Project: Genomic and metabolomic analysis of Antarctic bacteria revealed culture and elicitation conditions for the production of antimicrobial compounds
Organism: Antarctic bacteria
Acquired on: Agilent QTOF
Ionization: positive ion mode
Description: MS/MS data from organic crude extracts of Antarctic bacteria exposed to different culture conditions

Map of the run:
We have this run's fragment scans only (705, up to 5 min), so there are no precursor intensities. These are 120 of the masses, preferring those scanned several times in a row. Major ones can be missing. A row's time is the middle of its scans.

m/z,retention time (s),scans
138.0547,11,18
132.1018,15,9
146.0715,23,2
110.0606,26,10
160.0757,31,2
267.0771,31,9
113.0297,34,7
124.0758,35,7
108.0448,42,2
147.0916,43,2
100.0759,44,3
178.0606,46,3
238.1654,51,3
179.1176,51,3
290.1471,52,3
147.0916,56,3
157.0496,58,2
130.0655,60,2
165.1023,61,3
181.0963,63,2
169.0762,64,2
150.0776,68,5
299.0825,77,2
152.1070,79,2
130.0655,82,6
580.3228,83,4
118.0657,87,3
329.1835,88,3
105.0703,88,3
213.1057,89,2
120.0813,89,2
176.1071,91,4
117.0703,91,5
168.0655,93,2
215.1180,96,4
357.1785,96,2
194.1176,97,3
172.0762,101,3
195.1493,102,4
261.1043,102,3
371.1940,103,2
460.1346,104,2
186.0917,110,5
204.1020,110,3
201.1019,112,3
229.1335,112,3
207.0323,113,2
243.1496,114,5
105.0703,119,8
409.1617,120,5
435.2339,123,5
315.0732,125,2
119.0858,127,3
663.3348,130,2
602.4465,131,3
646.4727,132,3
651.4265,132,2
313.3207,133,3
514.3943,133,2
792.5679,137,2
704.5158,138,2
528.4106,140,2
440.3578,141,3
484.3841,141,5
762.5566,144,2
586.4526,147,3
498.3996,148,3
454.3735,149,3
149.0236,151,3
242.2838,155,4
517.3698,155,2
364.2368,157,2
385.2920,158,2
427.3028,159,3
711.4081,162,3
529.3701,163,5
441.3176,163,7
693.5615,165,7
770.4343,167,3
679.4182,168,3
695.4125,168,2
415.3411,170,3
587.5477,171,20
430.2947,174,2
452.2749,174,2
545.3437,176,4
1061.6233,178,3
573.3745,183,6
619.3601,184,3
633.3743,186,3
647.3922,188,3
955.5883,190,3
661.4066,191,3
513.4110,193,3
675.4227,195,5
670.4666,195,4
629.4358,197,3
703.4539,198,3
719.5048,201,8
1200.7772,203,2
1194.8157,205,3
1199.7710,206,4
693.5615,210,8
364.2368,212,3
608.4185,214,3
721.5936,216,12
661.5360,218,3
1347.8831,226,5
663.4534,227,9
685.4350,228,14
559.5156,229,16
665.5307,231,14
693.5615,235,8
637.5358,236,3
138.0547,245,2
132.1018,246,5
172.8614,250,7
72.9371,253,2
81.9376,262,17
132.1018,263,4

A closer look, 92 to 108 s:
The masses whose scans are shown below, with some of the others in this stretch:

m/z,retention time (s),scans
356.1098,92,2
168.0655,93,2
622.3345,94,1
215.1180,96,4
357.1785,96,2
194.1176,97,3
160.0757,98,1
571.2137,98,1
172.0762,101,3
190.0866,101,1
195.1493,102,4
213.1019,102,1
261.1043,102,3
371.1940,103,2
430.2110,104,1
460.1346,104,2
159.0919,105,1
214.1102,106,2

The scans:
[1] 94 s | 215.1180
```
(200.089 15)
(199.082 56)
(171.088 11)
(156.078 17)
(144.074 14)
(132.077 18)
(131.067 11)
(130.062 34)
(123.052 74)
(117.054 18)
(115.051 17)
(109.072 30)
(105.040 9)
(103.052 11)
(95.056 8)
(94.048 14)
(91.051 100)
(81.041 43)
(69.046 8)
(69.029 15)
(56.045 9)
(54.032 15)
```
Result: Composition C13H15N2O+; not identified further. A better scan would help confirm this. Much of the strong signal is not assigned to this ion.

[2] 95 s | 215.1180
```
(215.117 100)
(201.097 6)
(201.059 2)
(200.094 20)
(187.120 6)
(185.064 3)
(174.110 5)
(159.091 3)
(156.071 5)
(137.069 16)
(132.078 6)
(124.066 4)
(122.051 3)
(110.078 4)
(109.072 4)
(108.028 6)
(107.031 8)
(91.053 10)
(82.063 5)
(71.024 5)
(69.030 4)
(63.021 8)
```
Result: Best ion formula, uncertain: C13H15N2O+.

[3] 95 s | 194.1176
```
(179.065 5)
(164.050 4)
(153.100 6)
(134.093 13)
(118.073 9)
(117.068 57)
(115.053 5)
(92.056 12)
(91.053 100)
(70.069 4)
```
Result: Best ion formula, uncertain: C11H16NO2+. A better scan would help confirm this. Confidence 0.90.

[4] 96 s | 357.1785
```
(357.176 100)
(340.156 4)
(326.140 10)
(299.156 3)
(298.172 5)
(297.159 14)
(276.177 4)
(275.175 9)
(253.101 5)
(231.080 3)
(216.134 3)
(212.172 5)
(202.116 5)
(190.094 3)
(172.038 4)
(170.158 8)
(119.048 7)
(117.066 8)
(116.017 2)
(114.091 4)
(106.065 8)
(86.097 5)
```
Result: Neutral losses: C2H4O2 to 297.159. Low-mass fragments fit 106.065 C7H8N+, 86.097 C5H12N+. No formula scored well. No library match.

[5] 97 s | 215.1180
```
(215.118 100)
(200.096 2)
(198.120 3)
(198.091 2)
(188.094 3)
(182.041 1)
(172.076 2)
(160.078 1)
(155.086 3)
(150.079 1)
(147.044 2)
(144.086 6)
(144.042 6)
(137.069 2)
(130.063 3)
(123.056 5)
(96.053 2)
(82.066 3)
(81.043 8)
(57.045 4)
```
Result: Neutral losses: NH3 to 198.091. C13H15N2O+; most likely C13H14N2O as [M+H]+. No structure assigned. Confidence 0.76.

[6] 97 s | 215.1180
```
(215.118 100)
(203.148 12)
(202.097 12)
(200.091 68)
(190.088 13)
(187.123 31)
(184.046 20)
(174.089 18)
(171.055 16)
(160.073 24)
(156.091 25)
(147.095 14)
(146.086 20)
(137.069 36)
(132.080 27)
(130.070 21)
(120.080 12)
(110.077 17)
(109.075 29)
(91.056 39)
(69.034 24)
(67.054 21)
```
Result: Neutral losses: CO to 187.123. Composition C13H15N2O+; not identified further. A better scan would help confirm this.

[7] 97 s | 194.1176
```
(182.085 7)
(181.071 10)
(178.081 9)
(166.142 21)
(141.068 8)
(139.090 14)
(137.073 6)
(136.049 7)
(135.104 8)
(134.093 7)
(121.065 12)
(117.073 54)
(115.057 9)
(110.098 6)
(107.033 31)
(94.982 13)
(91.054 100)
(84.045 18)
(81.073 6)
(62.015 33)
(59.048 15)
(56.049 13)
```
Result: C11H16NO2+; most likely C11H15NO2 as [M+H]+. No structure assigned. Confidence 0.84.

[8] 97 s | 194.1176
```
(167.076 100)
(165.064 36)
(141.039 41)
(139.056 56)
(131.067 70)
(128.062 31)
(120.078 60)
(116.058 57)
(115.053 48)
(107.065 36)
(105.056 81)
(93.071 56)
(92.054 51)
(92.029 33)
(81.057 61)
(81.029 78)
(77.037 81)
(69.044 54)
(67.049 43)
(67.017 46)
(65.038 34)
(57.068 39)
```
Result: C11H16NO2+; most likely C11H15NO2 as [M+H]+. No structure assigned. Much of the strong signal is not assigned to this ion.

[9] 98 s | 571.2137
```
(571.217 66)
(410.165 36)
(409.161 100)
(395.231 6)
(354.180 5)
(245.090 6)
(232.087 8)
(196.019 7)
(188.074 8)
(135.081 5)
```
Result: Neutral losses: C6H10O5 to 409.161. Best ion formula, uncertain: C28H36NaO11+. Confidence 0.59.

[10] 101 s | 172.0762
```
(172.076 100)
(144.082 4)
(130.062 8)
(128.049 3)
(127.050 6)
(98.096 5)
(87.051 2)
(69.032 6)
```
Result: Neutral losses: CO to 144.082. Best ion formula, uncertain: C11H10NO+. This ion alone may not settle the call.

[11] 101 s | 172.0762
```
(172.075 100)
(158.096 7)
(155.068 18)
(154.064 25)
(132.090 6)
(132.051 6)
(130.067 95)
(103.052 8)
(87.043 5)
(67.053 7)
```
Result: Neutral losses: C2H2O to 130.067. Best ion formula, uncertain: C11H10NO+. This ion alone may not settle the call.

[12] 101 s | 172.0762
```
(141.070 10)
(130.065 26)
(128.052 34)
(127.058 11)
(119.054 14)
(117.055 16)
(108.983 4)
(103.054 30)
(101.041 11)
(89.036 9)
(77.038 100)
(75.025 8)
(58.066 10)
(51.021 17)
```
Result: Best ion formula, uncertain: C11H10NO+. This ion alone may not settle the call. Confidence 0.72.

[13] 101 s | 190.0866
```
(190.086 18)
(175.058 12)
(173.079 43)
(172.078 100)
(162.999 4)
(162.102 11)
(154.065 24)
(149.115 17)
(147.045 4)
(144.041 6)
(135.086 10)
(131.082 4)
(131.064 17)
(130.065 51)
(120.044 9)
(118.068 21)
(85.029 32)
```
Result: Neutral losses: 2 H2O to 154.065, C2H4O2 to 130.065. C11H12NO2+; most likely C11H11NO2 as [M+H]+. No structure assigned.

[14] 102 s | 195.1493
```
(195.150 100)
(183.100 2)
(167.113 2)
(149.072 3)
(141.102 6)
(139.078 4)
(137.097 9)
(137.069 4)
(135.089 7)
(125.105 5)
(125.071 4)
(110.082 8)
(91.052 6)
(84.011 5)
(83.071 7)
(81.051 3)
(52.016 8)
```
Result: Composition C11H19N2O+; not identified further. A better scan would help confirm this.

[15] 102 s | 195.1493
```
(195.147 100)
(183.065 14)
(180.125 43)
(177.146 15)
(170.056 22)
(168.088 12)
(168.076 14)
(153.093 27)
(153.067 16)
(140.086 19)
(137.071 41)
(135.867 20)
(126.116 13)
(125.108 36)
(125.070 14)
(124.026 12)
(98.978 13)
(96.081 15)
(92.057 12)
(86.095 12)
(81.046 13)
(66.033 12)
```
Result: Composition C11H19N2O+; not identified further. A better scan would help confirm this.

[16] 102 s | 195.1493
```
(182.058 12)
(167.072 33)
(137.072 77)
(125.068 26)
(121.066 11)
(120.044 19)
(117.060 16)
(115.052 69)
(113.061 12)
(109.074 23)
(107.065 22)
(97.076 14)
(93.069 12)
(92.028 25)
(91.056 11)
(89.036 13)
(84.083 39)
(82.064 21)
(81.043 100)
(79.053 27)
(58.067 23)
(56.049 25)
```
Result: Composition C11H19N2O+; not identified further. A better scan would help confirm this. Much of the strong signal is not assigned to this ion.

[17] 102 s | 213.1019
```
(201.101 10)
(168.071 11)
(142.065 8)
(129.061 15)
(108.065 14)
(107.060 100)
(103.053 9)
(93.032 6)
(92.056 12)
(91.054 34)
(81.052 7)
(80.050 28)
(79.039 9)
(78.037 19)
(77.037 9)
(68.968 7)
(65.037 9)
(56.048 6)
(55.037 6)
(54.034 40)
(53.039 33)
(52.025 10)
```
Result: C13H13N2O+; most likely C13H12N2O as [M+H]+. No structure assigned. Confidence 0.89.

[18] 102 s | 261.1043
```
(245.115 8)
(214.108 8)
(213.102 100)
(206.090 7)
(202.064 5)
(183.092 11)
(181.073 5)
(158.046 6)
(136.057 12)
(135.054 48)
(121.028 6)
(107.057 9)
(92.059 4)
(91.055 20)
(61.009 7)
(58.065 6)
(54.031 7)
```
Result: Neutral losses: CH4S to 213.102. Low-mass fragments fit 58.065 C3H8N+. No formula scored well. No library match.

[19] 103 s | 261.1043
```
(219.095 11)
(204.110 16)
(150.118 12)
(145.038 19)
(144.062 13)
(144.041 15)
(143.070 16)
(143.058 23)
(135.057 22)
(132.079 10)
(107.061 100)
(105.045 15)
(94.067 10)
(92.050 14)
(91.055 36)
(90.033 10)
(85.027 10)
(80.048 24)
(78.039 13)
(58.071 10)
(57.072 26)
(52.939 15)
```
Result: Neutral losses: C2H2O to 219.095. Low-mass fragments fit 91.055 C7H7+. No formula scored well. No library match.

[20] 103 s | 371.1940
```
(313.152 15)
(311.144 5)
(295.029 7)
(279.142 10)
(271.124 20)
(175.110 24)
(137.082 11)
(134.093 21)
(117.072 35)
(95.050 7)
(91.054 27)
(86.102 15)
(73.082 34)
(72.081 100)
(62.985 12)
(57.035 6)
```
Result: Low-mass fragments fit 91.054 C7H7+, 72.081 C4H10N+, 57.035 C3H5O+. No formula scored well. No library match.

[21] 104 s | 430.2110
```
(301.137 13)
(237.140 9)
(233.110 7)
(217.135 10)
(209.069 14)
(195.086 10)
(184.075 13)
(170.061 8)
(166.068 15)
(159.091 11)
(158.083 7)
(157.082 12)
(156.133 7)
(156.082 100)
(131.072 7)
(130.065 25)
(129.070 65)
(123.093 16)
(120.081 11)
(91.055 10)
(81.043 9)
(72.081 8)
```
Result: Low-mass fragments fit 130.065 C9H8N+, 123.093 C7H11N2+, 120.081 C8H10N+, 91.055 C7H7+, 72.081 C4H10N+. No formula scored well. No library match.

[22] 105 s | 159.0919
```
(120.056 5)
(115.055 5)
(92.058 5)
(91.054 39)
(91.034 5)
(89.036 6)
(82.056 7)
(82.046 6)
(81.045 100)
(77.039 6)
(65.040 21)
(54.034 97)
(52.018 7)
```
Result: Neutral losses: C6H6 to 81.045. [M+H]+ of C10H10N2; best candidate, uncertain: 5-benzyl-1H-imidazole, c1ccc(Cc2cnc[nH]2)cc1. A better scan would help confirm this. Confidence 0.58.
Ranked candidates for C10H10N2 [M+H]+:
- 5-benzyl-1H-imidazole, c1ccc(Cc2cnc[nH]2)cc1, p=0.58
- other, p=0.42

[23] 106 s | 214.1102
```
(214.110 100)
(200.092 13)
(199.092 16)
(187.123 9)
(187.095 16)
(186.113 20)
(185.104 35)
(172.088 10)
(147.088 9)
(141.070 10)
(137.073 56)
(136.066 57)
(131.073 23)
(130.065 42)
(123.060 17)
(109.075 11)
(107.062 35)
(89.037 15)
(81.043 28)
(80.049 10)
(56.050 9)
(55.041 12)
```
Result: Low-mass fragments fit 141.070 C11H9+, 56.050 C3H6N+. No formula scored well. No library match.

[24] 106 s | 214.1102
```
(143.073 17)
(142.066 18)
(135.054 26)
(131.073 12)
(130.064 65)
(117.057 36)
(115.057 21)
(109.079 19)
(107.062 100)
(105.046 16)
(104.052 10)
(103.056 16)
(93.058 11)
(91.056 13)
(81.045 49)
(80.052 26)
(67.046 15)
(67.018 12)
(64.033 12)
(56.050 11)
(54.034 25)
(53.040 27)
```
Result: Low-mass fragments fit 81.045 C4H5N2+, 56.050 C3H6N+, 54.034 C3H4N+, 53.040 C4H5+. No formula scored well. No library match.

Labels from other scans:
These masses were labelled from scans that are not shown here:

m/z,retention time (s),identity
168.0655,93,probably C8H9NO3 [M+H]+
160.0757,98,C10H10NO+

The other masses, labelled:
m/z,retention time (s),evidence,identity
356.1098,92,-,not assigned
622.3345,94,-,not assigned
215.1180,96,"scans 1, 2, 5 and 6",probably C13H14N2O [M+H]+
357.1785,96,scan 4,not assigned
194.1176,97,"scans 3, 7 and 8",probably C11H15NO2 [M+H]+
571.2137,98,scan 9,tentatively C28H36NaO11+
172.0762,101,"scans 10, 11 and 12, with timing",probably [M+H-H2O]+ of the molecule that gives 190.0866 (C11H11NO2)
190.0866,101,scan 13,probably C11H11NO2 [M+H]+
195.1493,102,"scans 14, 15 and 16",probably C11H19N2O+
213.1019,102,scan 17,probably C13H12N2O [M+H]+
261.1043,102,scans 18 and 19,not assigned
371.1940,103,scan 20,not assigned
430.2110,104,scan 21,not assigned
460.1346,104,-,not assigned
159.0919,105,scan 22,"tentatively 5-benzyl-1H-imidazole, C10H10N2 [M+H]+"
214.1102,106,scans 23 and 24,not assigned

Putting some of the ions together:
- At 101 s, 2 masses probably come from one molecule, C11H11NO2: 190.0866 [M+H]+ and 172.0762 [M+H-H2O]+.